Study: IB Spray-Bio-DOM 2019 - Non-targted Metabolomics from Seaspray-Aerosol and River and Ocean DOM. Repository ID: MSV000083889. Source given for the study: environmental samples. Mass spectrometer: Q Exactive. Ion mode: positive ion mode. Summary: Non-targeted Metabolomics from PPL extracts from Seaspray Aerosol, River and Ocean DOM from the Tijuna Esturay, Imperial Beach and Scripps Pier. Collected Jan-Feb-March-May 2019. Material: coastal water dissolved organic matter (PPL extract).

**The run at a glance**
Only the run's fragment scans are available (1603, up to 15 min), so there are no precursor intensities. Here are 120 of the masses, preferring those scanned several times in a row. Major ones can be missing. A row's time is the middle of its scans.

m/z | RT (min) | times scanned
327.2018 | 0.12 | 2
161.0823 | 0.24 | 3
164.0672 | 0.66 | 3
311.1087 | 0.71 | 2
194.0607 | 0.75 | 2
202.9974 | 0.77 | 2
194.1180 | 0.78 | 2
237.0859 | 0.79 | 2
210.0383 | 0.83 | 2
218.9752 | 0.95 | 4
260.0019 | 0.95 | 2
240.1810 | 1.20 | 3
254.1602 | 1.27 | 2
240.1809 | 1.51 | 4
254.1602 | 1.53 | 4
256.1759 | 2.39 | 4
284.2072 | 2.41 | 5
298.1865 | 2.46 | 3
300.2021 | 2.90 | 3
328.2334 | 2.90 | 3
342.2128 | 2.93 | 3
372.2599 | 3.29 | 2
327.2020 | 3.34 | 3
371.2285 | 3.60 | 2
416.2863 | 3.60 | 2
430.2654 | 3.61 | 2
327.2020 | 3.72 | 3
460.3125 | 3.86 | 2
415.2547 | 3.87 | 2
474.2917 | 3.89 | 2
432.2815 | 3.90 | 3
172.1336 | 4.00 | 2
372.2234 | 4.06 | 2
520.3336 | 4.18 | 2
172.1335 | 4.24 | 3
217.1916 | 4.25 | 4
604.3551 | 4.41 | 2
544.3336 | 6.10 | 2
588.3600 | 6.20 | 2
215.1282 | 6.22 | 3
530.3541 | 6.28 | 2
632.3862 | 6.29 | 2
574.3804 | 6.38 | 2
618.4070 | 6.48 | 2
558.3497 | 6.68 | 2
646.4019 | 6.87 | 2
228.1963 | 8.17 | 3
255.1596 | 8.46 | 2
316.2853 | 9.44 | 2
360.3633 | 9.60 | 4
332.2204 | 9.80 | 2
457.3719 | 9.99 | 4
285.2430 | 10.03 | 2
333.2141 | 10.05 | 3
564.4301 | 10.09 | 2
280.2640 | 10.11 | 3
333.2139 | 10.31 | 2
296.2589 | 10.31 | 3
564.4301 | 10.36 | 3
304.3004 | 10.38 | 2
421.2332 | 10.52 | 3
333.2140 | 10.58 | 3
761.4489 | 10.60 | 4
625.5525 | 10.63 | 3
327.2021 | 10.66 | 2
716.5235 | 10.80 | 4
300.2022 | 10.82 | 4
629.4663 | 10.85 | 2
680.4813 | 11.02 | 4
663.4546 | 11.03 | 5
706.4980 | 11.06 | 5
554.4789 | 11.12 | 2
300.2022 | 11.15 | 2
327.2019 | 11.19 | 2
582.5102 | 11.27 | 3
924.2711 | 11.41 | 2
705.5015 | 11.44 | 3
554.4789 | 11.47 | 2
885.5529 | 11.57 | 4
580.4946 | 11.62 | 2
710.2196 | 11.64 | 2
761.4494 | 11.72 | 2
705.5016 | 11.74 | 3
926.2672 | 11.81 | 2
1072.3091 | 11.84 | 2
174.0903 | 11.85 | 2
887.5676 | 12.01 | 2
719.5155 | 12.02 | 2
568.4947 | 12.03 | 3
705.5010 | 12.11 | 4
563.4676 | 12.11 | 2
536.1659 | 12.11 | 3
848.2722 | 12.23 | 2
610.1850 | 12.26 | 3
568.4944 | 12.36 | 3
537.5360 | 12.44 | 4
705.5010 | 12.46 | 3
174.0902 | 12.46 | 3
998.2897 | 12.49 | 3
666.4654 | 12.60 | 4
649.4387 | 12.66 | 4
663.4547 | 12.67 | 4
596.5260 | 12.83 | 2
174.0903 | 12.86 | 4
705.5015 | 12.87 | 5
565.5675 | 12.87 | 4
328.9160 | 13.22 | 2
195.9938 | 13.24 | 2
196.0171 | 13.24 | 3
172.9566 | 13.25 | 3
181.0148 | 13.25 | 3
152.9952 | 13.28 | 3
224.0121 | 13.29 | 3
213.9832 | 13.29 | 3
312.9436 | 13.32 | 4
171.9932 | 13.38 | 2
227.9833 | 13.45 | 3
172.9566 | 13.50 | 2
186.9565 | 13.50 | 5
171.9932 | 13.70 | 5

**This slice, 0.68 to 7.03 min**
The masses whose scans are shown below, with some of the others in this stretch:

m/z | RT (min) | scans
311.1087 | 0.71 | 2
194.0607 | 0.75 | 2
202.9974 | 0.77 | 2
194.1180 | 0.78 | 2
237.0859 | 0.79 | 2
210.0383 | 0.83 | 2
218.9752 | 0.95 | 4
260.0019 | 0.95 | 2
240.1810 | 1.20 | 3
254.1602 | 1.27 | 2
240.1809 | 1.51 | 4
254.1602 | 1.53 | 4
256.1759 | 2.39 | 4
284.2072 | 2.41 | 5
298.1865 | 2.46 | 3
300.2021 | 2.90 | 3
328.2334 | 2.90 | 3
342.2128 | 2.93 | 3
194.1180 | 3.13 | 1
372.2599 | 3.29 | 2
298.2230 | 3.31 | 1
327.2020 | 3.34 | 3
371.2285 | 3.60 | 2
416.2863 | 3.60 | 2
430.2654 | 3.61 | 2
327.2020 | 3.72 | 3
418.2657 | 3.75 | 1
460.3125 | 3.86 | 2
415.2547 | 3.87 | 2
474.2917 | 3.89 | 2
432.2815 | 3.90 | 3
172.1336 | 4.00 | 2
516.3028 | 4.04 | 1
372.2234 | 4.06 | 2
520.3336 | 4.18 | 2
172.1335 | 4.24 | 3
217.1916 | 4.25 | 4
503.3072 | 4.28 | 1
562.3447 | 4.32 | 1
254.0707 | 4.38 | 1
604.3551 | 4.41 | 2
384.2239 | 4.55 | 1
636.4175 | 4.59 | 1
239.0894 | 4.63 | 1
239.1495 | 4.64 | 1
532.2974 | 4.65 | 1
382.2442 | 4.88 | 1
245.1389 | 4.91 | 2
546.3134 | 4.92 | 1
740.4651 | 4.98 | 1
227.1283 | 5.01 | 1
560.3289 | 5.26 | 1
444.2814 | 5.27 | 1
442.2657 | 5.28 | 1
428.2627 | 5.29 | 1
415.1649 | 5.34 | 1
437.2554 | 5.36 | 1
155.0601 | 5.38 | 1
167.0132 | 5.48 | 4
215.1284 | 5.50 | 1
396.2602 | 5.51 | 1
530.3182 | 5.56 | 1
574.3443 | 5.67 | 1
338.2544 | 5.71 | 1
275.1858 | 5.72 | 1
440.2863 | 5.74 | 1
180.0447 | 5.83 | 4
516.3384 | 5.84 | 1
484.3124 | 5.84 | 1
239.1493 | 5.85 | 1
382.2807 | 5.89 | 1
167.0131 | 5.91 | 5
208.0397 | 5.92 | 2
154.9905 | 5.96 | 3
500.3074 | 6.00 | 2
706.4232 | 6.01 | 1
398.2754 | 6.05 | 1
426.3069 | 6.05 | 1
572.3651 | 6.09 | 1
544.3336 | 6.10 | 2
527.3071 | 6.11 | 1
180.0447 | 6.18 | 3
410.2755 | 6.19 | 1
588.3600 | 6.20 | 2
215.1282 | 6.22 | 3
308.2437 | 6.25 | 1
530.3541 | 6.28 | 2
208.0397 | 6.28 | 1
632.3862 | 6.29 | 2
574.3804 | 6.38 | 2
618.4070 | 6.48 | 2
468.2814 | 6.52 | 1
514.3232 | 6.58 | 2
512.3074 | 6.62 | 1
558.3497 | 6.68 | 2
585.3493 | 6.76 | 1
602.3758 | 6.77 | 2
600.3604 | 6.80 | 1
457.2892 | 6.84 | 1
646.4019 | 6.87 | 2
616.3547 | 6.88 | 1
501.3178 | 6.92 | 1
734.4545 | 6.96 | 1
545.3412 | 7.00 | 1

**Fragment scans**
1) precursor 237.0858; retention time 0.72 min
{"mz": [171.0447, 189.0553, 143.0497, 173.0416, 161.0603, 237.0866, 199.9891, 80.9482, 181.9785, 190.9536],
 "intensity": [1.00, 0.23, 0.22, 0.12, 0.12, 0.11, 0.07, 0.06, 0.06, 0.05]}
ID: Likely calcium adduct ion: CaC11H19NS+.

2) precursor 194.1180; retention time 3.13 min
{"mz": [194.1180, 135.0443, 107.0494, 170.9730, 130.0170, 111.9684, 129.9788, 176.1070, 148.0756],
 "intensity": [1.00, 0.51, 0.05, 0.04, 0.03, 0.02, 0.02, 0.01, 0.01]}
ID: The ion is C11H16NO2+. This scan alone may not settle the call.
Peak formulas, by exact mass: m/z 107.0494 C7H7O+ (loss of C4H9NO) | m/z 135.0443 C8H7O2+ (loss of C3H9N) | m/z 194.1180 C11H16NO2+ (precursor)

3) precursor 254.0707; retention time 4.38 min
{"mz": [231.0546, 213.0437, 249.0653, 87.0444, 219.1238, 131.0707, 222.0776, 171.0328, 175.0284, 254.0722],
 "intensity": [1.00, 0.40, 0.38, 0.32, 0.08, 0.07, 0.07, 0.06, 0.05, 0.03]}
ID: Likely metal adduct ion.

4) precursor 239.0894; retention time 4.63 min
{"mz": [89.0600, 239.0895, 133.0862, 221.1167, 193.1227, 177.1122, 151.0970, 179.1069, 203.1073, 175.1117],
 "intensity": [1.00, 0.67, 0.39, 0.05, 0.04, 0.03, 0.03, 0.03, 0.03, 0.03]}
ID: Tentatively Lactone G (AA-DEG), O=C1CCCCC(=O)OCCOCCO1 (C10H16O5, [M+Na]+). Another ion of the same compound would help confirm this.
Peak formulas, by exact mass: m/z 89.0600 C4H9O2+ | m/z 239.0895 C10H16NaO5+ (precursor)

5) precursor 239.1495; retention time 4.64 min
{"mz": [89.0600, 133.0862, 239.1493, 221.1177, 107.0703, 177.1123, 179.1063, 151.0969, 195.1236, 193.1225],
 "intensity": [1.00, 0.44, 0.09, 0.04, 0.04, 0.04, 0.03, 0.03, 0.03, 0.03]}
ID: Tentatively pentaethylene glycol, OCCOCCOCCOCCOCCO (C10H22O6, [M+H]+). Likely class: Organooxygen compounds.
Peak formulas, by exact mass: m/z 89.0600 C4H9O2+ | m/z 239.1493 C10H23O6+ (precursor)
Chance of each structure for C10H22O6 [M+H]+: pentaethylene glycol, OCCOCCOCCOCCOCCO: 0.68 | something else: 0.32

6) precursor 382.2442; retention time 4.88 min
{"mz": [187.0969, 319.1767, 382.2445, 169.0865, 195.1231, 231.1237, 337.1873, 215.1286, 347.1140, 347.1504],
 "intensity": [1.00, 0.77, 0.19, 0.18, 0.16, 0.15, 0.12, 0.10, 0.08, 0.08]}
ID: Ion formula probably C17H36NO8+. Another ion of the same compound would help confirm this.
Peak formulas, by exact mass: m/z 169.0865 C9H13O3+ | m/z 187.0969 C9H15O4+ | m/z 195.1231 C8H19O5+ | m/z 319.1767 C15H27O7+ | m/z 337.1873 C15H29O8+ (loss of C2H7N) | m/z 382.2445 C17H36NO8+ (precursor)

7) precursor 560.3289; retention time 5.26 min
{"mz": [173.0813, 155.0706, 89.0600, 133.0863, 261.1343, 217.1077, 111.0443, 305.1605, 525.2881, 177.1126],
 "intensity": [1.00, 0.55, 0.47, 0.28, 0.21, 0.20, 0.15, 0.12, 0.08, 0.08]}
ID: [M+NH4]+ of C24H46O13; a weak lead is O=C(O)CCCCC(=O)OCCOCCOCCOCCOCCOCCOCCOCCOCCO or something close to it.
Peak formulas, by exact mass: m/z 89.0600 C4H9O2+ | m/z 111.0443 C6H7O2+ | m/z 155.0706 C8H11O3+ | m/z 173.0813 C8H13O4+ | m/z 177.1126 C8H17O4+ | m/z 217.1077 C10H17O5+ | m/z 261.1343 C12H21O6+ | m/z 305.1605 C14H25O7+
Chance of each structure for C24H46O13 [M+NH4]+: O=C(O)CCCCC(=O)OCCOCCOCCOCCOCCOCCOCCOCCOCCO: 0.41 | something else: 0.59

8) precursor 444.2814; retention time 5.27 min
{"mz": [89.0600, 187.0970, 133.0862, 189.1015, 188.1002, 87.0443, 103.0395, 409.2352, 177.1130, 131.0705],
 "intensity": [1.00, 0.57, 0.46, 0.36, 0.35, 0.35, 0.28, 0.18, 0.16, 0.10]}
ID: Likely formula C19H38O10 ([M+NH4]+, ion C19H42NO10+). This scan alone may not settle the call.
Peak formulas, by exact mass: m/z 87.0443 C4H7O2+ | m/z 89.0600 C4H9O2+ | m/z 103.0395 C4H7O3+ | m/z 131.0705 C6H11O3+ | m/z 177.1130 C8H17O4+ | m/z 187.0970 C9H15O4+
Chance of each structure for C19H38O10 [M+NH4]+: COCCOCCOCCOCCOCCOCCOCCOCCC(=O)OC: 0.10 | CCOCCOCCOCCOCCOCCOCCOCCOCC(=O)OC: 0.07 | something else: 0.83

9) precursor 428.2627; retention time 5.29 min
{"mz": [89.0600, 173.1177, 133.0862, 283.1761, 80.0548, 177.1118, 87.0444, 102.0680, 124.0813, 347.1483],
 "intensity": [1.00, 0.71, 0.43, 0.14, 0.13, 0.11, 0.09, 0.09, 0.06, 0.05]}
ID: Tentative formulas, best first: C20H39NNaO7+ 0.52. Top candidate: [M+Na]+ of C20H39NO7. Under C20H39NNaO7+: fragments: 283.1761 C12H27O7+, 177.1118 C8H17O4+, 173.1177 C9H17O3+, 89.0600 C4H9O2+, 87.0444 C4H7O2+.

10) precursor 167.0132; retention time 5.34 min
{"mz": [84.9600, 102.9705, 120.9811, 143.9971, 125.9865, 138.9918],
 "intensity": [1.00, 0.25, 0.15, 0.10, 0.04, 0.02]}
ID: Likely inorganic or metal-containing ion.

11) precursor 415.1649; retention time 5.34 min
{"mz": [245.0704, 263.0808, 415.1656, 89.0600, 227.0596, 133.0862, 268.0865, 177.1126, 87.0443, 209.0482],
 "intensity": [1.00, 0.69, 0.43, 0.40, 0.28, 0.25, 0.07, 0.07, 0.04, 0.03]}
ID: Likely metal adduct ion.

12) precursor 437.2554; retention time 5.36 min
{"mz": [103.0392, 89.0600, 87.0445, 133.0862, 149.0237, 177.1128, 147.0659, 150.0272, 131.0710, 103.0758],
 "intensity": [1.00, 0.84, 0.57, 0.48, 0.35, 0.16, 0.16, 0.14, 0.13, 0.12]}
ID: Fragments with one fitting formula: 147.0659 C6H11O4+, 131.0710 C6H11O3+, 103.0758 C5H11O2+, 103.0392 C4H7O3+, 89.0600 C4H9O2+, 87.0445 C4H7O2+. Commonly read as 89.0600 (polyethylene glycol unit), though other structures fit. Tentative formulas, best first: C24H37O7+ 0.15.

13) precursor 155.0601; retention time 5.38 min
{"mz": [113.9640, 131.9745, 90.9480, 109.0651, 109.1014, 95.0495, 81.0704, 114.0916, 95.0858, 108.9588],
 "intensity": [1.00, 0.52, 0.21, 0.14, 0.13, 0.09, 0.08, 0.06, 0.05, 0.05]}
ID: Fragments with one fitting formula: 81.0704 C6H9+.

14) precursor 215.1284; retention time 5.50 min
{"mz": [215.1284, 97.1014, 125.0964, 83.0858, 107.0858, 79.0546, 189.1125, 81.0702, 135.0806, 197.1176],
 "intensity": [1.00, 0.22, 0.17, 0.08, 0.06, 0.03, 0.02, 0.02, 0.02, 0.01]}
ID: Tentatively Ethylene azelate, O=C1CCCCCCCC(=O)OCCO1 (C11H18O4, [M+H]+).
Peak formulas, by exact mass: m/z 79.0546 C6H7+ | m/z 81.0702 C6H9+ | m/z 83.0858 C6H11+ | m/z 97.1014 C7H13+ | m/z 107.0858 C8H11+ | m/z 125.0964 C8H13O+ (loss of C3H6O3) | m/z 135.0806 C9H11O+ | m/z 189.1125 C9H17O4+ (loss of C2H2) | m/z 197.1176 C11H17O3+ (loss of H2O) | m/z 215.1284 C11H19O4+ (precursor)
Chance of each structure: Ethylene azelate, O=C1CCCCCCCC(=O)OCCO1 as [M+H]+: 0.52 | 9-(2-hydroxyethoxy)-9-oxononanoic acid, O=C(O)CCCCCCCC(=O)OCCO as [M+H-H2O]+ (in silico): 0.05 | something else: 0.43

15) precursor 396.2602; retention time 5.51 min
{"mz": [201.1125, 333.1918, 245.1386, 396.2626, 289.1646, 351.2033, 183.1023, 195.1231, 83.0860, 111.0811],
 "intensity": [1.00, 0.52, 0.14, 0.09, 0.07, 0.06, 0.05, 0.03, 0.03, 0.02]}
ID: Ion formula probably C18H38NO8+. Another ion of the same compound would help confirm this.
Peak formulas, by exact mass: m/z 183.1023 C10H15O3+ | m/z 201.1125 C10H17O4+ | m/z 333.1918 C16H29O7+ | m/z 396.2626 C18H38NO8+ (precursor)

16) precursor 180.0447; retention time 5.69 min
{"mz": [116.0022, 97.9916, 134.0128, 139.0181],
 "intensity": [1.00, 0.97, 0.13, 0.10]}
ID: Likely calcium adduct ion: CaC6H10N3O+.

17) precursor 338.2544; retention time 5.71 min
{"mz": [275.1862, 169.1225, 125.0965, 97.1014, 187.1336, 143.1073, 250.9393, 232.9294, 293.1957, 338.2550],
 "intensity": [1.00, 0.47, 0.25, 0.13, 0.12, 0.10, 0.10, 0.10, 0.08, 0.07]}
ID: Ion formula probably C16H36NO6+.
Peak formulas, by exact mass: m/z 97.1014 C7H13+ | m/z 125.0965 C8H13O+ | m/z 143.1073 C8H15O2+ | m/z 169.1225 C10H17O2+ | m/z 275.1862 C14H27O5+ | m/z 293.1957 C14H29O6+ (loss of C2H7N) | m/z 338.2550 C16H36NO6+ (precursor)

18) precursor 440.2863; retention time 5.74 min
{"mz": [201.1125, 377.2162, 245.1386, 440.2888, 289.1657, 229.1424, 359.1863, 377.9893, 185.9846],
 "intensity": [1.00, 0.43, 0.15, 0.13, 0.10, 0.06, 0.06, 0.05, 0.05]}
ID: Likely formula C20H38O9 ([M+NH4]+, ion C20H42NO9+).
Peak formulas, by exact mass: m/z 201.1125 C10H17O4+ | m/z 440.2888 C20H42NO9+ (precursor)
Chance of each structure for C20H38O9 [M+NH4]+: CCOCCOCCOCCOCCOCCOC(=O)CCCCCCC(=O)O (in silico): 0.12 | CCOCCOCCOC(=O)CCCCCCC(=O)OCCOCCOCCO (in silico): 0.05 | something else: 0.83

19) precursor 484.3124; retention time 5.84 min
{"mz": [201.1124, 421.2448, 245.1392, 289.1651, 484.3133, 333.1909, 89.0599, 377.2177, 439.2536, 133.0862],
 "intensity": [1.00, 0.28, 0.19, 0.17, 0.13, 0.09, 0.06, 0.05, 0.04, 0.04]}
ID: Ion formula probably C22H46NO10+.
Peak formulas, by exact mass: m/z 89.0599 C4H9O2+ | m/z 201.1124 C10H17O4+ | m/z 245.1392 C12H21O5+ | m/z 421.2448 C20H37O9+ | m/z 439.2536 C20H39O10+ (loss of C2H7N) | m/z 484.3133 C22H46NO10+ (precursor)

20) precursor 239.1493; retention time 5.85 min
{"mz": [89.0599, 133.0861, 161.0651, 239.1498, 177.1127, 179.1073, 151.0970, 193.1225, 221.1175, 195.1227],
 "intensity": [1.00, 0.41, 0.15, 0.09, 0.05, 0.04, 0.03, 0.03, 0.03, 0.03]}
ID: [M+H]+ of C10H22O6; a weak lead is pentaethylene glycol, OCCOCCOCCOCCOCCO or something close to it. Likely class: Organooxygen compounds.
Peak formulas, by exact mass: m/z 89.0599 C4H9O2+ | m/z 177.1127 C8H17O4+ (loss of C2H6O2) | m/z 239.1498 C10H23O6+ (precursor)
Chance of each structure for C10H22O6 [M+H]+: pentaethylene glycol, OCCOCCOCCOCCOCCO: 0.43 | something else: 0.57

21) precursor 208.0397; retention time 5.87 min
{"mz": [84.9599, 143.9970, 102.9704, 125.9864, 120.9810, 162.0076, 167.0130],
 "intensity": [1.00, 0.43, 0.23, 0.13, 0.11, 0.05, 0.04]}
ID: Likely calcium adduct ion: CaC7H10N3O2+.

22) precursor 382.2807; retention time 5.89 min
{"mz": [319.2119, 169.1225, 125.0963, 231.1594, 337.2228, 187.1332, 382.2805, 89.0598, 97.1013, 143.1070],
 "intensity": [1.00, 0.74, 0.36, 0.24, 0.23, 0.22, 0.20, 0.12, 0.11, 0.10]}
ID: Likely formula C18H36O7 ([M+NH4]+, ion C18H40NO7+).
Peak formulas, by exact mass: m/z 89.0598 C4H9O2+ | m/z 97.1013 C7H13+ | m/z 125.0963 C8H13O+ | m/z 143.1070 C8H15O2+ | m/z 169.1225 C10H17O2+ | m/z 187.1332 C10H19O3+ | m/z 319.2119 C16H31O6+ | m/z 337.2228 C16H33O7+ (loss of C2H7N) | m/z 382.2805 C18H40NO7+ (precursor)

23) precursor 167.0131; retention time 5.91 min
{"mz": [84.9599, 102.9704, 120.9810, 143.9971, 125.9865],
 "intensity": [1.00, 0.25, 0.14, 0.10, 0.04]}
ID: Likely inorganic or metal-containing ion.

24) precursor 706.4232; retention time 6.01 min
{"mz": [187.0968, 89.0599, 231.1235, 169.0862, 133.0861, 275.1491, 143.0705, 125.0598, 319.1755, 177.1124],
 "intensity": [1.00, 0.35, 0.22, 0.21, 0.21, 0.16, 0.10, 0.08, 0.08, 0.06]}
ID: Likely formula C31H60O16 ([M+NH4]+, ion C31H64NO16+).
Peak formulas, by exact mass: m/z 89.0599 C4H9O2+ | m/z 125.0598 C7H9O2+ | m/z 143.0705 C7H11O3+ | m/z 169.0862 C9H13O3+ | m/z 177.1124 C8H17O4+ | m/z 187.0968 C9H15O4+ | m/z 231.1235 C11H19O5+ | m/z 275.1491 C13H23O6+ | m/z 319.1755 C15H27O7+
Chance of each structure for C31H60O16 [M+NH4]+: O=C(O)CCCCCC(=O)OCCOCCOCCOCCOCCOCCOCCOCCOCCOCCOCCOCCO (in silico): 0.12 | O=C(CCCCCC(=O)OCCOCCOCCOCCOCCOCCO)OCCOCCOCCOCCOCCOCCO (in silico): 0.04 | something else: 0.84

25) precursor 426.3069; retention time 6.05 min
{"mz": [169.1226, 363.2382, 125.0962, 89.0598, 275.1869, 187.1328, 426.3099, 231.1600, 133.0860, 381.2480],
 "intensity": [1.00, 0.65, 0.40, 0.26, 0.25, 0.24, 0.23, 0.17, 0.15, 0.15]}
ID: Likely formula C20H40O8 ([M+NH4]+, ion C20H44NO8+).
Peak formulas, by exact mass: m/z 89.0598 C4H9O2+ | m/z 125.0962 C8H13O+ | m/z 169.1226 C10H17O2+ | m/z 187.1328 C10H19O3+ | m/z 231.1600 C12H23O4+ | m/z 363.2382 C18H35O7+ | m/z 426.3099 C20H44NO8+ (precursor)

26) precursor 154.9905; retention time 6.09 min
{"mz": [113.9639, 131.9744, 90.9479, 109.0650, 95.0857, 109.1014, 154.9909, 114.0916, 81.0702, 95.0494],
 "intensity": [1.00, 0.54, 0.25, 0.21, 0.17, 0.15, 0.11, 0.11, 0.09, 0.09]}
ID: Likely iron adduct ion: FeC4H7N2O+.

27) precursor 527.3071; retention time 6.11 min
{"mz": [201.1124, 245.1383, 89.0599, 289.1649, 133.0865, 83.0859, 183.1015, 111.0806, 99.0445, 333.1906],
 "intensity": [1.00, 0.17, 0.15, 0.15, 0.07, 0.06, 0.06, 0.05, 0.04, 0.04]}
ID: [M+H]+ of C24H46O12, probably O=C(CCCCCCC(=O)OCCOCCOCCOCCO)OCCOCCOCCOCCO.
Peak formulas, by exact mass: m/z 83.0859 C6H11+ | m/z 89.0599 C4H9O2+ (*CCOCCO) | m/z 99.0445 C5H7O2+ | m/z 111.0806 C7H11O+ | m/z 183.1015 C10H15O3+ | m/z 201.1124 C10H17O4+ | m/z 245.1383 C12H21O5+ | m/z 289.1649 C14H25O6+ | m/z 333.1906 C16H29O7+ (*C(=O)CCCCCCC(=O)OCCOCCOCCOCCO)
Chance of each structure for C24H46O12 [M+H]+: O=C(CCCCCCC(=O)OCCOCCOCCOCCO)OCCOCCOCCOCCO: 0.74 | something else: 0.26

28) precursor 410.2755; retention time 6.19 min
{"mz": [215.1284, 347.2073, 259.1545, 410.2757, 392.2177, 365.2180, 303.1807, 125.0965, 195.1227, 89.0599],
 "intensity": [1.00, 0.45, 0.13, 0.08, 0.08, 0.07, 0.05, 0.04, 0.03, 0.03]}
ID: Likely formula C19H36O8 ([M+NH4]+, ion C19H40NO8+).
Peak formulas, by exact mass: m/z 215.1284 C11H19O4+ | m/z 347.2073 C17H31O7+ | m/z 365.2180 C17H33O8+ (loss of C2H7N) | m/z 410.2757 C19H40NO8+ (precursor)

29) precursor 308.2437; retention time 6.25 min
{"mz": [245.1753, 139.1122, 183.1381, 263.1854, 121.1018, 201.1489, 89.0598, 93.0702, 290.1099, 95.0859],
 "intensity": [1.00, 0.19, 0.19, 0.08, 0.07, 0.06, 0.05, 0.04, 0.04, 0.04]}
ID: Likely formula C15H30O5 ([M+NH4]+, ion C15H34NO5+).
Peak formulas, by exact mass: m/z 89.0598 C4H9O2+ | m/z 93.0702 C7H9+ | m/z 121.1018 C9H13+ | m/z 139.1122 C9H15O+ | m/z 245.1753 C13H25O4+ | m/z 263.1854 C13H27O5+ (loss of C2H7N)

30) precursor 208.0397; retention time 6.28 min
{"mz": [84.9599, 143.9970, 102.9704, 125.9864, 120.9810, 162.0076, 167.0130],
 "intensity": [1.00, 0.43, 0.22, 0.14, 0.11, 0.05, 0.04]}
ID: Likely calcium adduct ion: CaC7H10N3O2+.

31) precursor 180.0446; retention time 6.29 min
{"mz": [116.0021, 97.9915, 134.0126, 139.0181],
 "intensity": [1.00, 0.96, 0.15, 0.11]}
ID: Likely calcium adduct ion: CaC6H10N3O+.

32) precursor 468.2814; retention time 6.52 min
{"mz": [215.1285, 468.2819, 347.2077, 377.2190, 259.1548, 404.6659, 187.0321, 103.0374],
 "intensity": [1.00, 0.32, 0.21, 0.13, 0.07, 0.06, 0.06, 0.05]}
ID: Precursor loses C3H9NO2 to 377.2190. Tentative formulas, best first: C21H42NO10+ 0.83. Under C21H42NO10+: assigned ions: 377.2190 C18H33O8+, 347.2077 C17H31O7+, 259.1548 C13H23O5+, 215.1285 C11H19O4+.

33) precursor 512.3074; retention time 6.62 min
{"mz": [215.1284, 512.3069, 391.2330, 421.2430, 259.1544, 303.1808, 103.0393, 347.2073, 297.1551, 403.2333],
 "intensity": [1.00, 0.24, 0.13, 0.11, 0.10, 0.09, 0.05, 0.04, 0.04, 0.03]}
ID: Likely formula C23H42O11 ([M+NH4]+, ion C23H46NO11+).
Peak formulas, by exact mass: m/z 103.0393 C4H7O3+ | m/z 215.1284 C11H19O4+ | m/z 259.1544 C13H23O5+ | m/z 303.1808 C15H27O6+ | m/z 347.2073 C17H31O7+ | m/z 391.2330 C19H35O8+ | m/z 512.3069 C23H46NO11+ (precursor)

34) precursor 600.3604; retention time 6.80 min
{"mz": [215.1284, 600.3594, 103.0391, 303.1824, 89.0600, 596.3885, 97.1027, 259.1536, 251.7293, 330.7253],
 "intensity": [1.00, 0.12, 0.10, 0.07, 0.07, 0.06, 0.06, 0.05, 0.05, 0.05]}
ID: Fragments with one fitting formula: 103.0391 C4H7O3+, 89.0600 C4H9O2+.

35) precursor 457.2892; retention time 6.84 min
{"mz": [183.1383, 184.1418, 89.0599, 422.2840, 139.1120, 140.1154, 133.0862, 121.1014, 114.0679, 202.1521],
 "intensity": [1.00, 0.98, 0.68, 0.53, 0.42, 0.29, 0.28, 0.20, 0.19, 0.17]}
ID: Fragments with one fitting formula: 139.1120 C9H15O+, 121.1014 C9H13+, 89.0599 C4H9O2+. Commonly read as 89.0599 (polyethylene glycol unit), though other structures fit.

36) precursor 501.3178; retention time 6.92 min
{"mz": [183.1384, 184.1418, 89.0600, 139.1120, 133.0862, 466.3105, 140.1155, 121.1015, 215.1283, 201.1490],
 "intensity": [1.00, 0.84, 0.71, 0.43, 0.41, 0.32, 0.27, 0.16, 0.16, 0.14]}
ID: Fragments with one fitting formula: 139.1120 C9H15O+, 121.1015 C9H13+, 89.0600 C4H9O2+. Commonly read as 89.0600 (polyethylene glycol unit), though other structures fit.

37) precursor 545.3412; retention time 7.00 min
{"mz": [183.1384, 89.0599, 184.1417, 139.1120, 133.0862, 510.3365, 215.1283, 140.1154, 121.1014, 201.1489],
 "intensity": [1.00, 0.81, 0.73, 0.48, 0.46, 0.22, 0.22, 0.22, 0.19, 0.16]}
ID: Fragments with one fitting formula: 139.1120 C9H15O+, 121.1014 C9H13+, 89.0599 C4H9O2+. Commonly read as 89.0599 (polyethylene glycol unit), though other structures fit.

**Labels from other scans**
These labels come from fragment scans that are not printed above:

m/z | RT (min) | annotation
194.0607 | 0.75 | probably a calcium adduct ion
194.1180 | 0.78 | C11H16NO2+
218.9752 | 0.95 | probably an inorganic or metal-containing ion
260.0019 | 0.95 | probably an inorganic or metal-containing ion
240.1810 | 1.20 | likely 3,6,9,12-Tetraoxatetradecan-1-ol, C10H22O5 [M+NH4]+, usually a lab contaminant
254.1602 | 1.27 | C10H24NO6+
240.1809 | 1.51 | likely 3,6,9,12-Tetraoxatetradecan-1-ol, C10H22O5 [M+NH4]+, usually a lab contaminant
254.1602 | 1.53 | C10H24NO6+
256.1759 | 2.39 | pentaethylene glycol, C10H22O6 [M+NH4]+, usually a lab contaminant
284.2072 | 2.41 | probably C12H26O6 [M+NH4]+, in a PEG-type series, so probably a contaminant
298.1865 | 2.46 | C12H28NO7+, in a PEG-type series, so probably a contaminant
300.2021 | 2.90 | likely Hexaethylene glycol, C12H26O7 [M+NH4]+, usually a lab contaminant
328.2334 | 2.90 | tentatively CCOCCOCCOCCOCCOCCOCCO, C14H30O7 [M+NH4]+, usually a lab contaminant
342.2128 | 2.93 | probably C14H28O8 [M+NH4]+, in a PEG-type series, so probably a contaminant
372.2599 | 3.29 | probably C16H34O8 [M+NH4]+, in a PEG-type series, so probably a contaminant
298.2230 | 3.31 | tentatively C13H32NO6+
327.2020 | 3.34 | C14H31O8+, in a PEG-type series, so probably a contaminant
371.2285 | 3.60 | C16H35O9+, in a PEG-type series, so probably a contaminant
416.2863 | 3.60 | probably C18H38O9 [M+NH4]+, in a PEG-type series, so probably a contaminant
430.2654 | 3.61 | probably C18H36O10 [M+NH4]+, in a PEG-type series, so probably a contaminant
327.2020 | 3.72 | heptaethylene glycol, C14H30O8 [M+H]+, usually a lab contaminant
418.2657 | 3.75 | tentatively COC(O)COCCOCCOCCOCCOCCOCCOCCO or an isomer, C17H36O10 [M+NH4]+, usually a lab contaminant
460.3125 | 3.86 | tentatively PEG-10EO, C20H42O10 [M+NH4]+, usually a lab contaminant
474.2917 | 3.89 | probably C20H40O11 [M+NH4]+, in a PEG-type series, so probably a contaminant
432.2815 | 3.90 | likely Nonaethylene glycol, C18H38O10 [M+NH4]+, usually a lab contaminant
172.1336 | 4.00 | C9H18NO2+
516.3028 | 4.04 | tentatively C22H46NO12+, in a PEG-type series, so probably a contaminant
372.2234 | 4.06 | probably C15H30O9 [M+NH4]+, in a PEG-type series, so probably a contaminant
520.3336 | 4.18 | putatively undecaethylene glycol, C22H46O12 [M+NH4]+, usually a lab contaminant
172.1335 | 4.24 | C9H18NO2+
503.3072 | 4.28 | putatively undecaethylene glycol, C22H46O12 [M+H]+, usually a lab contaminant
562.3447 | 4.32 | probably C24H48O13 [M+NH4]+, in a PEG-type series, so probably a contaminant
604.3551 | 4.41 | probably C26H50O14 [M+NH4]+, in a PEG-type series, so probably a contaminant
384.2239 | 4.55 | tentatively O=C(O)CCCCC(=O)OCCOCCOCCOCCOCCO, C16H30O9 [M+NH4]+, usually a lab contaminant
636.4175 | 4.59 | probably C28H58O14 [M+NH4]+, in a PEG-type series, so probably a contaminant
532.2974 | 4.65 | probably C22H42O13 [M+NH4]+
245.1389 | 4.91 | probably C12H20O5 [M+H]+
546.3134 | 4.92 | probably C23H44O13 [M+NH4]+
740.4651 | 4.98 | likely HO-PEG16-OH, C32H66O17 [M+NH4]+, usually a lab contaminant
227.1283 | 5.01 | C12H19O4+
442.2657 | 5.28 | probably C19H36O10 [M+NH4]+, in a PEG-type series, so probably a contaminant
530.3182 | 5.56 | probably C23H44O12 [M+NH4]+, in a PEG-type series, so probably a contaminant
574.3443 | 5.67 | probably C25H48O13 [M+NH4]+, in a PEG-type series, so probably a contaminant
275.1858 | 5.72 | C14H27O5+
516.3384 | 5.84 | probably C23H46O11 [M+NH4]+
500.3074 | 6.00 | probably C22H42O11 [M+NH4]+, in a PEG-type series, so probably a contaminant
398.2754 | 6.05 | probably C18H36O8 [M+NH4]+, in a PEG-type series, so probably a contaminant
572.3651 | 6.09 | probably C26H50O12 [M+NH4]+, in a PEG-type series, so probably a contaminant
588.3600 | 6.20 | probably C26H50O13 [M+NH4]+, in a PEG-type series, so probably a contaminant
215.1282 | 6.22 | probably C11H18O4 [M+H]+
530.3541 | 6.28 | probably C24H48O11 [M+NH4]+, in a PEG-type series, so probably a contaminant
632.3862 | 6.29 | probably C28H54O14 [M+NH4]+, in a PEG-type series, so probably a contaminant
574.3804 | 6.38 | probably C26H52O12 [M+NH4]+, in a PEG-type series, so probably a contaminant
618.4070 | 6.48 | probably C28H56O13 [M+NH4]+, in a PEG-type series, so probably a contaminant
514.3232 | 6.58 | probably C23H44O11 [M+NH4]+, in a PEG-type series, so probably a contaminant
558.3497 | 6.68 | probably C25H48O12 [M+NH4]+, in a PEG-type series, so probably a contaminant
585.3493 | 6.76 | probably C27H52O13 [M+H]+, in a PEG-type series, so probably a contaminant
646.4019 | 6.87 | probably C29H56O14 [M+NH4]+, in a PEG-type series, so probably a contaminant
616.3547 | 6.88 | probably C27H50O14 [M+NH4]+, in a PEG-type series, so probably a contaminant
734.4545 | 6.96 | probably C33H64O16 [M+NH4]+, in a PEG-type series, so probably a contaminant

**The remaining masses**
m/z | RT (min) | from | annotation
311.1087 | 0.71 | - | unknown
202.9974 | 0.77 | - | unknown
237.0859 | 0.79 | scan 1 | probably a calcium adduct ion
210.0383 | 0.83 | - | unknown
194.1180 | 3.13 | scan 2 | probably C11H16NO2+
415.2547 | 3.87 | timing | probably [M+H]+ of the molecule that gives 432.2815 (likely Nonaethylene glycol), usually a lab contaminant
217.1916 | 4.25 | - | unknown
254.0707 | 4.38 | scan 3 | probably a metal adduct ion
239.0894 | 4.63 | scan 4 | tentatively Lactone G (AA-DEG), C10H16O5 [M+Na]+, usually a lab contaminant
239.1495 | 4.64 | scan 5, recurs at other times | tentatively pentaethylene glycol, C10H22O6 [M+H]+, usually a lab contaminant (perhaps background, or a peak's tail)
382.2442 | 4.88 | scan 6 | tentatively C17H36NO8+
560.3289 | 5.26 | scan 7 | tentatively O=C(O)CCCCC(=O)OCCOCCOCCOCCOCCOCCOCCOCCOCCO or an isomer, C24H46O13 [M+NH4]+, usually a lab contaminant
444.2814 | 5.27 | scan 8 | probably C19H38O10 [M+NH4]+
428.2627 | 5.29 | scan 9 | unknown
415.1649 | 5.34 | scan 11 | probably a metal adduct ion
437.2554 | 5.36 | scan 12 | unknown
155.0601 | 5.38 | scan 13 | unknown
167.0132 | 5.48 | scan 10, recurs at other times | probably an inorganic or metal-containing ion (perhaps background, or a peak's tail)
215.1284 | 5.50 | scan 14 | tentatively Ethylene azelate, C11H18O4 [M+H]+, usually a lab contaminant
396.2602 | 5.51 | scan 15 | tentatively C18H38NO8+, in a PEG-type series, so probably a contaminant
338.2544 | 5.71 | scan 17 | tentatively C16H36NO6+
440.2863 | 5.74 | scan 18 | probably C20H38O9 [M+NH4]+, in a PEG-type series, so probably a contaminant
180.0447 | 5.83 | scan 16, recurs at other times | probably a calcium adduct ion (perhaps background, or a peak's tail)
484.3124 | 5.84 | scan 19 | tentatively C22H46NO10+, in a PEG-type series, so probably a contaminant
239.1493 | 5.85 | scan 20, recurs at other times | tentatively pentaethylene glycol or an isomer, C10H22O6 [M+H]+, usually a lab contaminant (perhaps background, or a peak's tail)
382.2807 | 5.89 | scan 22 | probably C18H36O7 [M+NH4]+
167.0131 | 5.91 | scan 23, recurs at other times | probably an inorganic or metal-containing ion (perhaps background, or a peak's tail)
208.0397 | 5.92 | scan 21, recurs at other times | probably a calcium adduct ion (perhaps background, or a peak's tail)
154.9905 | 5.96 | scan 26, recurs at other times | probably an iron adduct ion (perhaps background, or a peak's tail)
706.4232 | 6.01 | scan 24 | probably C31H60O16 [M+NH4]+, in a PEG-type series, so probably a contaminant
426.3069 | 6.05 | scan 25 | probably C20H40O8 [M+NH4]+
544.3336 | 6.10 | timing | probably [M+NH4]+ of the molecule that gives 527.3071 (likely O=C(CCCCCCC(=O)OCCOCCOCCOCCO)OCCOCCOCCOCCO), usually a lab contaminant
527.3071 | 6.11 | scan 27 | likely O=C(CCCCCCC(=O)OCCOCCOCCOCCO)OCCOCCOCCOCCO, C24H46O12 [M+H]+, usually a lab contaminant
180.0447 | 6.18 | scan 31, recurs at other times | probably a calcium adduct ion (perhaps background, or a peak's tail)
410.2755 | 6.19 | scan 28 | probably C19H36O8 [M+NH4]+, in a PEG-type series, so probably a contaminant
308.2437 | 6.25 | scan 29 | probably C15H30O5 [M+NH4]+
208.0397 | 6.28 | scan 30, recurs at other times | probably a calcium adduct ion (perhaps background, or a peak's tail)
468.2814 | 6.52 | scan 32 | unknown
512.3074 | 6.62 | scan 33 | probably C23H42O11 [M+NH4]+
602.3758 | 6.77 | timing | probably [M+NH4]+ of the molecule that gives 585.3493 (C27H52O13), in a PEG-type series, so probably a contaminant
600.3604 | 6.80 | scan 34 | unknown
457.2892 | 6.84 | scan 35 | unknown
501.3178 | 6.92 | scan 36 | unknown
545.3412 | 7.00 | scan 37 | unknown

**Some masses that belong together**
- At 3.90 min, 2 masses probably come from one molecule, likely Nonaethylene glycol (C18H38O10), usually a lab contaminant: 432.2815 [M+NH4]+ and 415.2547 [M+H]+.
- At 6.11 min, 2 masses probably come from one molecule, likely O=C(CCCCCCC(=O)OCCOCCOCCOCCO)OCCOCCOCCOCCO (C24H46O12), usually a lab contaminant: 527.3071 [M+H]+ and 544.3336 [M+NH4]+.
- At 6.76 min, 2 masses probably come from one molecule, C27H52O13, in a PEG-type series, so probably a contaminant: 585.3493 [M+H]+ and 602.3758 [M+NH4]+.